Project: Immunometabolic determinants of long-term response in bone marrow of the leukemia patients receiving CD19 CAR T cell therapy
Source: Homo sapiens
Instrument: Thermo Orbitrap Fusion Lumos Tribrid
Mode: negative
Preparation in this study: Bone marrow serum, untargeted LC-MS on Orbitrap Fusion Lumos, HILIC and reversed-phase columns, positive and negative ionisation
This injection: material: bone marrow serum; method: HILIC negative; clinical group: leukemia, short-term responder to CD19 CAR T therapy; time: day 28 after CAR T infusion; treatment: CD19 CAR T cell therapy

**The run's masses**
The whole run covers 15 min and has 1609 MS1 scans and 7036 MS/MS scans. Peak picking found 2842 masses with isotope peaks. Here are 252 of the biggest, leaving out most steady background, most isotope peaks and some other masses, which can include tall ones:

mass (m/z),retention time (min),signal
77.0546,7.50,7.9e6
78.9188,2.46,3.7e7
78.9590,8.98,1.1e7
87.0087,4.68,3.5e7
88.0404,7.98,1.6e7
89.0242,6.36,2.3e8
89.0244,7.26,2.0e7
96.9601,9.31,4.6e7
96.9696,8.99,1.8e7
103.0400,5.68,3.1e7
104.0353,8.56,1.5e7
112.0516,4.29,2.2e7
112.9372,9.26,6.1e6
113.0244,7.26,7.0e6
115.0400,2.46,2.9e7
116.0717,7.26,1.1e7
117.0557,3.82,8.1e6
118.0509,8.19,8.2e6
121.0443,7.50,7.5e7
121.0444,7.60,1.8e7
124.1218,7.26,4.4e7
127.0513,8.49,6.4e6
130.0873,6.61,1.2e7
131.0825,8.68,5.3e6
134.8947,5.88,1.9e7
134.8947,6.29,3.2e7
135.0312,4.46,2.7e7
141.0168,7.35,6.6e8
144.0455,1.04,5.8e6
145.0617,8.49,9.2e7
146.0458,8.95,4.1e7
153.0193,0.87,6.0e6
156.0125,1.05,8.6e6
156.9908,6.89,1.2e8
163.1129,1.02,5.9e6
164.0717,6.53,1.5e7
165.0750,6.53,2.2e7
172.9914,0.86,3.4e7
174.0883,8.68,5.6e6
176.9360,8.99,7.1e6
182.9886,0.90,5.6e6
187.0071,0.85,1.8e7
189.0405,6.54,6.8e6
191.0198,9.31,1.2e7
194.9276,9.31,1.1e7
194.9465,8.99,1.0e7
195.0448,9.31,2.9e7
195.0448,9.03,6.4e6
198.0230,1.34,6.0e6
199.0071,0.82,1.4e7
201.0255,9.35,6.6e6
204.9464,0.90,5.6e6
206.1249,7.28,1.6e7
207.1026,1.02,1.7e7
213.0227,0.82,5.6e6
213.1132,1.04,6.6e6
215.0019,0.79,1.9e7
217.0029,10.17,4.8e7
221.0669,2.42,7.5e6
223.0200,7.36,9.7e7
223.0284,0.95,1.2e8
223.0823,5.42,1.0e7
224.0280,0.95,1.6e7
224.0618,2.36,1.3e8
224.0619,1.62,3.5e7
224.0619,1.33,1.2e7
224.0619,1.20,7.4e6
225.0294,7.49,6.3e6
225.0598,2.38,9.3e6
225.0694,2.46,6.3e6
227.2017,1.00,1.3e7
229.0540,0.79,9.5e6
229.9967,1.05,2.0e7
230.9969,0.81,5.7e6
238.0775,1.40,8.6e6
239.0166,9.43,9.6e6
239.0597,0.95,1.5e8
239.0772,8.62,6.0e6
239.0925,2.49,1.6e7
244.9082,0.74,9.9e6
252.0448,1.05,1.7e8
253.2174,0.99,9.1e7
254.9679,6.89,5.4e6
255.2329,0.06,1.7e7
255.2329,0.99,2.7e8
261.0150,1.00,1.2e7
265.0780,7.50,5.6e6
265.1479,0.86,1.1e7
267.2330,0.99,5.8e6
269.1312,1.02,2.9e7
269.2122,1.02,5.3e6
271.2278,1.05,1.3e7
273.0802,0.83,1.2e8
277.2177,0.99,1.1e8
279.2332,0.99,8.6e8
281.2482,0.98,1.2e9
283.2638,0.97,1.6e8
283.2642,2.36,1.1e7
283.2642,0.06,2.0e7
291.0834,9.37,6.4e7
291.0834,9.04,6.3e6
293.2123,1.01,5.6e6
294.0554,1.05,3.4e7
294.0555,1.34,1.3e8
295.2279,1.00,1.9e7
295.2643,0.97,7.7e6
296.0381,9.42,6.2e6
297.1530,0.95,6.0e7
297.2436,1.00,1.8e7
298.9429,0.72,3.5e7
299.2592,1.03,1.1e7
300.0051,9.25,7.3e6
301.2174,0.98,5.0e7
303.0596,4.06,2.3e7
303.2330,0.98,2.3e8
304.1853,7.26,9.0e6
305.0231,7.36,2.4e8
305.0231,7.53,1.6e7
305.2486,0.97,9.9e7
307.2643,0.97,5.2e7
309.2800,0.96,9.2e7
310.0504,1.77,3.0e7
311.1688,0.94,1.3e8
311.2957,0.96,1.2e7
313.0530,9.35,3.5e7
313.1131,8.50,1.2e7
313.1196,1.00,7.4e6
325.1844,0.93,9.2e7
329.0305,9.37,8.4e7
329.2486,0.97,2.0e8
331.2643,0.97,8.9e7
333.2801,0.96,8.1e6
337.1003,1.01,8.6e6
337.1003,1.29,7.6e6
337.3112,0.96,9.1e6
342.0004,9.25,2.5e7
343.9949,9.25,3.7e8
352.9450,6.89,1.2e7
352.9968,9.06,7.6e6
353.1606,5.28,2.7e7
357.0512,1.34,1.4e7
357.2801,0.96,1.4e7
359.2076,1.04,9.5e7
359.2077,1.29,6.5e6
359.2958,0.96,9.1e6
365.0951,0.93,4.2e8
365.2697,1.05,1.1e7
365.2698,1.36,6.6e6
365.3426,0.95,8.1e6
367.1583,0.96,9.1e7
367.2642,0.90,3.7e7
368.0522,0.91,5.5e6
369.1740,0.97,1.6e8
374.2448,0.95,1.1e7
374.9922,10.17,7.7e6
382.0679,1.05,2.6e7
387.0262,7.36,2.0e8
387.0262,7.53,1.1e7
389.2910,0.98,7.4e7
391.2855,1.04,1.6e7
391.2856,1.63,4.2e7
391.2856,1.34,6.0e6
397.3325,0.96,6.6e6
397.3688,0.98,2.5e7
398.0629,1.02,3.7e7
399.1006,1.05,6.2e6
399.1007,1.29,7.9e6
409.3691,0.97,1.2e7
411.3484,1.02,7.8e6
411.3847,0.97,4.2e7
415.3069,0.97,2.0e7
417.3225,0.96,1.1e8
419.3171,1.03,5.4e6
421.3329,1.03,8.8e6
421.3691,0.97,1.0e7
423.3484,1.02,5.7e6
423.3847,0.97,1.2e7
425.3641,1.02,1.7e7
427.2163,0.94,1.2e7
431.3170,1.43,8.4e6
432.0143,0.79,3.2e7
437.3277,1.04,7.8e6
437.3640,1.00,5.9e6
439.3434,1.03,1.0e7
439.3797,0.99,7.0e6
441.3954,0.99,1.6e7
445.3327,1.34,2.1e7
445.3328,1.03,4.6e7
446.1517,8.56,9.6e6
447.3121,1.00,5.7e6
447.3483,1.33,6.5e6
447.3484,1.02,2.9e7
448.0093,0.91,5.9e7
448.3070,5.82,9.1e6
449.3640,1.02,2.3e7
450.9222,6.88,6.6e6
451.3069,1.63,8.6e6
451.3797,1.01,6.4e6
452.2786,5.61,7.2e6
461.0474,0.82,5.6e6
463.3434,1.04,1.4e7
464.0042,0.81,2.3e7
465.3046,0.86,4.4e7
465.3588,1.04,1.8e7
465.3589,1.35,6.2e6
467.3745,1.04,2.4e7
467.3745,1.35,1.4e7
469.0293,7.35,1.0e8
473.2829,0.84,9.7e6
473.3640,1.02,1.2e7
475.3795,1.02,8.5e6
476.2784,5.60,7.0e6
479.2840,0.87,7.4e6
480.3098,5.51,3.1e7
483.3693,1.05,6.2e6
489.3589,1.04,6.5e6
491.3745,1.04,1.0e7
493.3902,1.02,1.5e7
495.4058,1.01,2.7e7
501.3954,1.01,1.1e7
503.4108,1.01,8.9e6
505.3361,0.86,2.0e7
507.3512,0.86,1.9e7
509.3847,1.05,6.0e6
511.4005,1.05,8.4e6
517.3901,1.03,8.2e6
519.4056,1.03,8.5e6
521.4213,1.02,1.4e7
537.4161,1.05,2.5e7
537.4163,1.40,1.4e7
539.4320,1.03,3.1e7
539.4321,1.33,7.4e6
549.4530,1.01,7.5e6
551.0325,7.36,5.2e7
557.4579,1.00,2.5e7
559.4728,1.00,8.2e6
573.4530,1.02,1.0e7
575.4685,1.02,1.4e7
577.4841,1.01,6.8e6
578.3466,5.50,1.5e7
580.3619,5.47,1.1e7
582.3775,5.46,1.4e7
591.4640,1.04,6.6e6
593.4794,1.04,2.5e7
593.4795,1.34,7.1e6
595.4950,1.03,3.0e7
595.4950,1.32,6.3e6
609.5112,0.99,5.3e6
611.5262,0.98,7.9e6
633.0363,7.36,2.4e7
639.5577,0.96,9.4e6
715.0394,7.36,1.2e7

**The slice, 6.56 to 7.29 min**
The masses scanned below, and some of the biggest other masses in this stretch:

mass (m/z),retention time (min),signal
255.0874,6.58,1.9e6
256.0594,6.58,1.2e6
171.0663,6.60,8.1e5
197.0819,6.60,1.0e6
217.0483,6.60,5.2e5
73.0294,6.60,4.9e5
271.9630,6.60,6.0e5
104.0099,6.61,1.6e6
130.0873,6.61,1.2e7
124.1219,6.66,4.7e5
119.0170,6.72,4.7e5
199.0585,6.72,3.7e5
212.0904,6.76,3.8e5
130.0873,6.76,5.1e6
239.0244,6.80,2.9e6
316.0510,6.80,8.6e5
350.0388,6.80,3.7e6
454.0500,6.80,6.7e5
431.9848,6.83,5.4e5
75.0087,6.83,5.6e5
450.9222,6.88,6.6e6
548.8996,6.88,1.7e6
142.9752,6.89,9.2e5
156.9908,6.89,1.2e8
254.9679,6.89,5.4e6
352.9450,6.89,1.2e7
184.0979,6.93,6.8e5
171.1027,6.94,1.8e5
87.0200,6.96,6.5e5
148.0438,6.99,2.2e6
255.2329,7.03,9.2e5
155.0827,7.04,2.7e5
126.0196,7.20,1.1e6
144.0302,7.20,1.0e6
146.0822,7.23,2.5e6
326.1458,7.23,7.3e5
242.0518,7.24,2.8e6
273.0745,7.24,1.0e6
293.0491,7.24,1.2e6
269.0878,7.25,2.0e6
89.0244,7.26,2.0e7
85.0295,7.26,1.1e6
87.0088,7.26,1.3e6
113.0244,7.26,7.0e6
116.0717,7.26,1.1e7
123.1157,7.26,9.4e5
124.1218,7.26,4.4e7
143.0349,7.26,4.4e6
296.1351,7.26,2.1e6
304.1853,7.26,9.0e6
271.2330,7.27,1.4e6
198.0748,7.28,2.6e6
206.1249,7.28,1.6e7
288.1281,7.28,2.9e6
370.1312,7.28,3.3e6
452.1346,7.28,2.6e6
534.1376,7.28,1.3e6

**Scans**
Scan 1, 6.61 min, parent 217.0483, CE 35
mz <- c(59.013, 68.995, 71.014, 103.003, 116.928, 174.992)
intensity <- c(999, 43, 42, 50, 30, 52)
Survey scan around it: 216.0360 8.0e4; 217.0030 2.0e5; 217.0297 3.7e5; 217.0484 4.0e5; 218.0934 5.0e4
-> [M+Cl]- of C6H14O6; probably Mannitol, OCC(O)C(O)C(O)C(O)CO or a near isomer. Confidence 0.74. Likely class: Organooxygen compounds. The spectrum may be mixed.
Peak assignments:
- 59.013 C2H3O2-
- 71.014 C3H3O2-
- 103.003 C3H3O4-

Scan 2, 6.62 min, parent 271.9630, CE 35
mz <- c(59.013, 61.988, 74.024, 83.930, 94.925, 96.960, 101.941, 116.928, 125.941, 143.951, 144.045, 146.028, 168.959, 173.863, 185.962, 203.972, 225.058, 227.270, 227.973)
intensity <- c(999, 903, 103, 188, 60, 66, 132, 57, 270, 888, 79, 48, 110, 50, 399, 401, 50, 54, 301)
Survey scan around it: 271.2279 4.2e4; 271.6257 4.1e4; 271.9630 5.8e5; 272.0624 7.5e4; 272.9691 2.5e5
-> Likely inorganic or metal-containing ion. Confidence 0.80.

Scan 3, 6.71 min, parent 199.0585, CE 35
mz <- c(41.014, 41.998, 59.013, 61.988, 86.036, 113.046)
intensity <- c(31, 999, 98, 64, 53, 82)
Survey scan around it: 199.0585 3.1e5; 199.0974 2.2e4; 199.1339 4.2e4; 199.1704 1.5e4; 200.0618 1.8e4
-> Best ion formula, uncertain: C5H7N6O3-. Confidence 0.85.
Peak assignments:
- 41.998 CNO- (C4H7N5O2 lost)

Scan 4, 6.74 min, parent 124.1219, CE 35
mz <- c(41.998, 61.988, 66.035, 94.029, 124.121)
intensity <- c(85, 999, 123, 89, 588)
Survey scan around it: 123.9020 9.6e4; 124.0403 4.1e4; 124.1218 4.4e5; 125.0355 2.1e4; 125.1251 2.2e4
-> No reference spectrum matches. No formula scored well.

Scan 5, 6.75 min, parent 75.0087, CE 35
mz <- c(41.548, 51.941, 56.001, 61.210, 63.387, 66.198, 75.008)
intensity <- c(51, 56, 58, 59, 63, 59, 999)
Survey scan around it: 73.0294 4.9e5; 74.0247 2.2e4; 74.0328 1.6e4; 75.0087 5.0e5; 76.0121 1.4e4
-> Composition C2H3O3-; not identified further. A better scan would help confirm this.

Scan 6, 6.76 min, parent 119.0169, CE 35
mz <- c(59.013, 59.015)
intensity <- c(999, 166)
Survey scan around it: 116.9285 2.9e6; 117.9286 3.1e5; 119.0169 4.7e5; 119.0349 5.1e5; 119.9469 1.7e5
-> Best ion formula, uncertain: C4H7O2S-. This ion alone may not settle the call. Confidence 0.84. The spectrum may be mixed.
Peak assignments:
- 59.013 C2H3O2- (C2H4S lost)

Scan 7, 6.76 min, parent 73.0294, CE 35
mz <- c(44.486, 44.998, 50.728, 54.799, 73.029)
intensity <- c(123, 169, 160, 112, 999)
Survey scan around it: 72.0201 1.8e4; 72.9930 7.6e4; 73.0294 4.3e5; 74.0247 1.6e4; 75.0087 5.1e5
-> Composition C3H5O2-; not identified further. A better scan would help confirm this.

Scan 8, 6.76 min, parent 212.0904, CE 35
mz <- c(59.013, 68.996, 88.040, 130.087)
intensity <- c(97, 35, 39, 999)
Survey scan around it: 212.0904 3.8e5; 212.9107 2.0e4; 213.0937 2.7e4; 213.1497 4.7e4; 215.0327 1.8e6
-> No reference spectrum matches. No formula scored well. Low-mass fragments fit 130.087 C6H12NO2-, 59.013 C2H3O2-.

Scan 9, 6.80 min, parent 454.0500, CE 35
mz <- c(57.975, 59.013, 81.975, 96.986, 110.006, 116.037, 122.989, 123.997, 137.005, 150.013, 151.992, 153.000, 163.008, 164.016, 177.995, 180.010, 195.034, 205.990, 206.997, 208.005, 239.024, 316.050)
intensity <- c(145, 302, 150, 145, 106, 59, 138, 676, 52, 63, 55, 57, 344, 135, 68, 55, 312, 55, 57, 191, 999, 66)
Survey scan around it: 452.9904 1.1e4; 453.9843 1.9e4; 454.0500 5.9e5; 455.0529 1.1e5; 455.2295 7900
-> Ion C16H16N5O7S2-, likely [M-H]- of C16H17N5O7S2; structure open. Confidence 1.00. Likely class: Lactams.
Peak assignments:
- 57.975 CNS-
- 59.013 C2H3O2-
- 81.975 C3NS-
- 96.986 C3HN2S-
- 110.006 C5H4NS-
- 122.989 C4HN3S-•
- 123.997 C4H2N3S-
- 150.013 C6H4N3S-
- 164.016 C6H4N4S-•
- 195.034 C7H7N4OS-
- 208.005 C7H4N4O2S-•
- 316.050 C13H10N5O3S- (C3H6O4S lost)
Possible structures for C16H17N5O7S2 [M-H]- (probability):
- cefotaxime, CON=C(C(=O)NC1C(=O)N2C(C(=O)O)=C(COC(C)=O)CSC12)c1csc(=N)[nH]1, p=29%
- CON=C(C(=O)NC1C(=O)N2C(C(=O)O)=C(C)C(OC(C)=O)SC12)c1csc(N)n1, p=4%
- CON=C(C(=O)NC1C(=O)N2C=C(C(=O)O)C(COC(C)=O)SC12)c1csc(N)n1, p=3%
- CON=C(C(=O)NC1C(=O)N2C(C(=O)O)=C(COC(C)=O)SCC12)c1csc(N)n1, p=3%
- something else, p=61%

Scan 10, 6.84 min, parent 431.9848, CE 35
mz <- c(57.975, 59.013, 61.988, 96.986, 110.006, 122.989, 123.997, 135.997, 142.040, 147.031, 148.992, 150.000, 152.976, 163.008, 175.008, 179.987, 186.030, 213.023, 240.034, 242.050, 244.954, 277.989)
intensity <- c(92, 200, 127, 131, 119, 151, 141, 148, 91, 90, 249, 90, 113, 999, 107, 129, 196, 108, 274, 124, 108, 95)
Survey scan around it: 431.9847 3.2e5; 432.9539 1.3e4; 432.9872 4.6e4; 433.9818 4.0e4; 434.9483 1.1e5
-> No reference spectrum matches. No formula scored well. Low-mass fragments fit 59.013 C2H3O2-.

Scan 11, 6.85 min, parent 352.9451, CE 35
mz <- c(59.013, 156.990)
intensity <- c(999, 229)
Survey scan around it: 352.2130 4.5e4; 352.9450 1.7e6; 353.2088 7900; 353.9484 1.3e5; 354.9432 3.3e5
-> Reads as salt cluster ion (C6H12O10PK2-). Confidence 0.96.

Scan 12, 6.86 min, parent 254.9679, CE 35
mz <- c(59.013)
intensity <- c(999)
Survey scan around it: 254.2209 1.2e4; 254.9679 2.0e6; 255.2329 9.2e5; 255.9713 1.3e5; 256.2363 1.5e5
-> Reads as salt cluster ion (C6H9O6K2-). Confidence 0.97.

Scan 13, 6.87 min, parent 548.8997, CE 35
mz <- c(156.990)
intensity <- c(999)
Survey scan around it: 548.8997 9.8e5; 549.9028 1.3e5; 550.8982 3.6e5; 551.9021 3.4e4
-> Reads as salt cluster ion (C6H8O14F6P2Na3-). Confidence 0.84.

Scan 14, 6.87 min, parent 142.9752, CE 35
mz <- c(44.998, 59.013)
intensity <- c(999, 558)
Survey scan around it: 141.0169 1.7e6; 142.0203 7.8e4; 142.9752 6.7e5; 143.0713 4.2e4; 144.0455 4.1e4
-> Reads as salt cluster ion (C3H4O4K-). Confidence 0.97.

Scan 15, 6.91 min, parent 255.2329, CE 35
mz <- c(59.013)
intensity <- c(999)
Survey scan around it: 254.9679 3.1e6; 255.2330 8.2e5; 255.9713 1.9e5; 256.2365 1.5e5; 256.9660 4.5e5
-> Ion C16H31O2-, likely [M-H]- of C16H32O2; structure open. Confidence 0.94. Likely class: Fatty Acyls.
Peak assignments:
- 59.013 C2H3O2- (C14H28 lost)

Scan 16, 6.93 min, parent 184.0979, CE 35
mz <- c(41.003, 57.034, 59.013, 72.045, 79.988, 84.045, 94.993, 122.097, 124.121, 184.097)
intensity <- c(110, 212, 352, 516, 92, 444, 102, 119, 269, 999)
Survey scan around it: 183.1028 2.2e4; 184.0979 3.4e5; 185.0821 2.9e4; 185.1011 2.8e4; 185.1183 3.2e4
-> Ion C9H14NO3-, likely [M-H]- of C9H15NO3; structure open. Confidence 0.94.
Peak assignments:
- 41.003 C2HO- (C7H13NO2 lost)
- 57.034 C3H5O- (C6H9NO2 lost)
- 59.013 C2H3O2- (C7H11NO lost)
- 72.045 C3H6NO- (C6H8O2 lost)
- 84.045 C4H6NO- (C5H8O2 lost)
- 122.097 C8H12N- (CH2O3 lost)
- 184.097 C9H14NO3- (precursor)

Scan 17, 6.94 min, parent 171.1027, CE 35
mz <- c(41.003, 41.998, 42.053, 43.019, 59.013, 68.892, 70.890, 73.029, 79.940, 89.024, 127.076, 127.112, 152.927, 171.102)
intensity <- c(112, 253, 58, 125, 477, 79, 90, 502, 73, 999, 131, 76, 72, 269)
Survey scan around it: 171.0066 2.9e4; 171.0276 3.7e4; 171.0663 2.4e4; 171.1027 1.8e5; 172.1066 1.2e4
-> Composition C9H15O3-; not identified further. Confidence 1.00.
Peak assignments:
- 41.003 C2HO- (C7H14O2 lost)
- 43.019 C2H3O- (C7H12O2 lost)
- 59.013 C2H3O2- (C7H12O lost)
- 73.029 C3H5O2- (C6H10O lost)
- 89.024 C3H5O3- (C6H10 lost)
- 127.076 C7H11O2- (C2H4O lost)
- 127.112 C8H15O- (CO2 lost)
- 171.102 C9H15O3- (precursor)

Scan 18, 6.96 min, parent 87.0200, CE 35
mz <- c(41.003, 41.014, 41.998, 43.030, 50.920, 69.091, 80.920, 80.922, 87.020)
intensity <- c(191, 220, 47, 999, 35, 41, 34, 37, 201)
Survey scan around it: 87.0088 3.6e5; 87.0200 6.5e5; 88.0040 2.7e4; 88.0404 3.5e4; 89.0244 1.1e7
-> Composition C2H3N2O2-; not identified further. Confidence 0.99. Likely class: Carboxylic acids and derivatives.
Peak assignments:
- 41.998 CNO- (CH3NO lost)
- 87.020 C2H3N2O2- (precursor)

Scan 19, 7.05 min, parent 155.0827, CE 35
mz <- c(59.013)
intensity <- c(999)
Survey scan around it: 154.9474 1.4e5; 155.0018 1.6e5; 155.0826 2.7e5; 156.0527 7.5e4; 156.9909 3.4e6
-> Composition C7H11N2O2-; not identified further. Confidence 0.97.
Peak assignments:
- 59.013 C2H3O2- (C5H8N2 lost)

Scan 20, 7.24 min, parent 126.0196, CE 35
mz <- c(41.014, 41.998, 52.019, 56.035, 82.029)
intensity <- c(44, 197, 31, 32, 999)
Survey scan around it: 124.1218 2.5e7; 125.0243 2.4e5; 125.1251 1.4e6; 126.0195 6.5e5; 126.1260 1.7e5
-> Composition C5H4NO3-; not identified further. Confidence 1.00.
Peak assignments:
- 41.998 CNO- (C4H4O2 lost)
- 82.029 C4H4NO- (CO2 lost)

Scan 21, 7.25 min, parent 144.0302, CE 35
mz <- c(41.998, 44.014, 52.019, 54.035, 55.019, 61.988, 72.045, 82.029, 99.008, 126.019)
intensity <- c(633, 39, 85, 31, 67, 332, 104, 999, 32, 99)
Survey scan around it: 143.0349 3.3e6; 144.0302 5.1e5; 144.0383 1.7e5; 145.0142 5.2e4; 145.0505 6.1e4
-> Composition C5H6NO4-; not identified further. Confidence 1.00.
Peak assignments:
- 41.998 CNO- (C4H6O3 lost)
- 52.019 C3H2N- (C2H4O4 lost)
- 55.019 C3H3O- (C2H3NO3 lost)
- 72.045 C3H6NO- (C2O3 lost)
- 82.029 C4H4NO- (CH2O3 lost)
- 126.019 C5H4NO3- (H2O lost)

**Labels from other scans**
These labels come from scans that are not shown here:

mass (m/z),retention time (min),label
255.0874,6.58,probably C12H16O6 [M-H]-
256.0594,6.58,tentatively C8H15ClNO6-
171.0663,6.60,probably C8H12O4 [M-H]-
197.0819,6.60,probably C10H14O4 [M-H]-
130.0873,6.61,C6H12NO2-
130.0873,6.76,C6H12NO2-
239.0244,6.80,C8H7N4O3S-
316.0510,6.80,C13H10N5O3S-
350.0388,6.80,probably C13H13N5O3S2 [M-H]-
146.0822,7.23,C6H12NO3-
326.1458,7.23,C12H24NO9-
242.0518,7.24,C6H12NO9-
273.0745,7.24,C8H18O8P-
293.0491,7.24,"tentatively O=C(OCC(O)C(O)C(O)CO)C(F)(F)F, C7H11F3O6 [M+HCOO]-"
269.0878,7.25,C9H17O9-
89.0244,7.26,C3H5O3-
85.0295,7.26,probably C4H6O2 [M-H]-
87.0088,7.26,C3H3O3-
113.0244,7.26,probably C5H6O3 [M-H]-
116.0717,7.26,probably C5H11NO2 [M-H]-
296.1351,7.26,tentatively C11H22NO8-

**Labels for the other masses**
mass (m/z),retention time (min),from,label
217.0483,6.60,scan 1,"likely Mannitol or an isomer, C6H14O6 [M+Cl]- (the spectrum may be mixed)"
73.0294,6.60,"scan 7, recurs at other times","probably C3H5O2- (perhaps background, or a peak's tail)"
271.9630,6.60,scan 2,probably an inorganic or metal-containing ion
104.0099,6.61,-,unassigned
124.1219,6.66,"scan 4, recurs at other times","unassigned (perhaps background, or a peak's tail)"
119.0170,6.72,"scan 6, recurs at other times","tentatively C4H7O2S- (the spectrum may be mixed) (perhaps background, or a peak's tail)"
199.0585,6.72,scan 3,tentatively C5H7N6O3-
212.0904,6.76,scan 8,unassigned
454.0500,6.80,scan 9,probably C16H17N5O7S2 [M-H]-
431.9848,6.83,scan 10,unassigned
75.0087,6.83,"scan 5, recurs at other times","probably C2H3O3- (perhaps background, or a peak's tail)"
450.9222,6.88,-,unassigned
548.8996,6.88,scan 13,probably a salt cluster ion
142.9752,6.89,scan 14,probably a salt cluster ion
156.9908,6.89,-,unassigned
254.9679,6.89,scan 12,probably a salt cluster ion
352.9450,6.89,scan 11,probably a salt cluster ion
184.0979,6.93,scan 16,probably C9H15NO3 [M-H]-
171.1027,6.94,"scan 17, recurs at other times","C9H15O3- (perhaps background, or a peak's tail)"
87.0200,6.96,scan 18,C2H3N2O2-
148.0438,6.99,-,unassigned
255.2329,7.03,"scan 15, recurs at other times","probably C16H32O2 [M-H]- (perhaps background, or a peak's tail)"
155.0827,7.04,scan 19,C7H11N2O2-
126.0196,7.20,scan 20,C5H4NO3-
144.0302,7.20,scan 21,C5H6NO4-
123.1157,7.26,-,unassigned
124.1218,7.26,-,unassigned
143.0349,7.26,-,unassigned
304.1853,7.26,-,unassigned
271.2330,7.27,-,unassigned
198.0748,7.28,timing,probably [M-H+CH3COONa]- of the molecule that gives 116.0717 (C5H11NO2)
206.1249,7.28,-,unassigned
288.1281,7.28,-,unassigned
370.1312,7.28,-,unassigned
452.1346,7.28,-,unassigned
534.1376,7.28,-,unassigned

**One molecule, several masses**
- At 7.26 min, 2 masses probably come from one molecule, C5H11NO2: 116.0717 [M-H]- and 198.0748 [M-H+CH3COONa]-.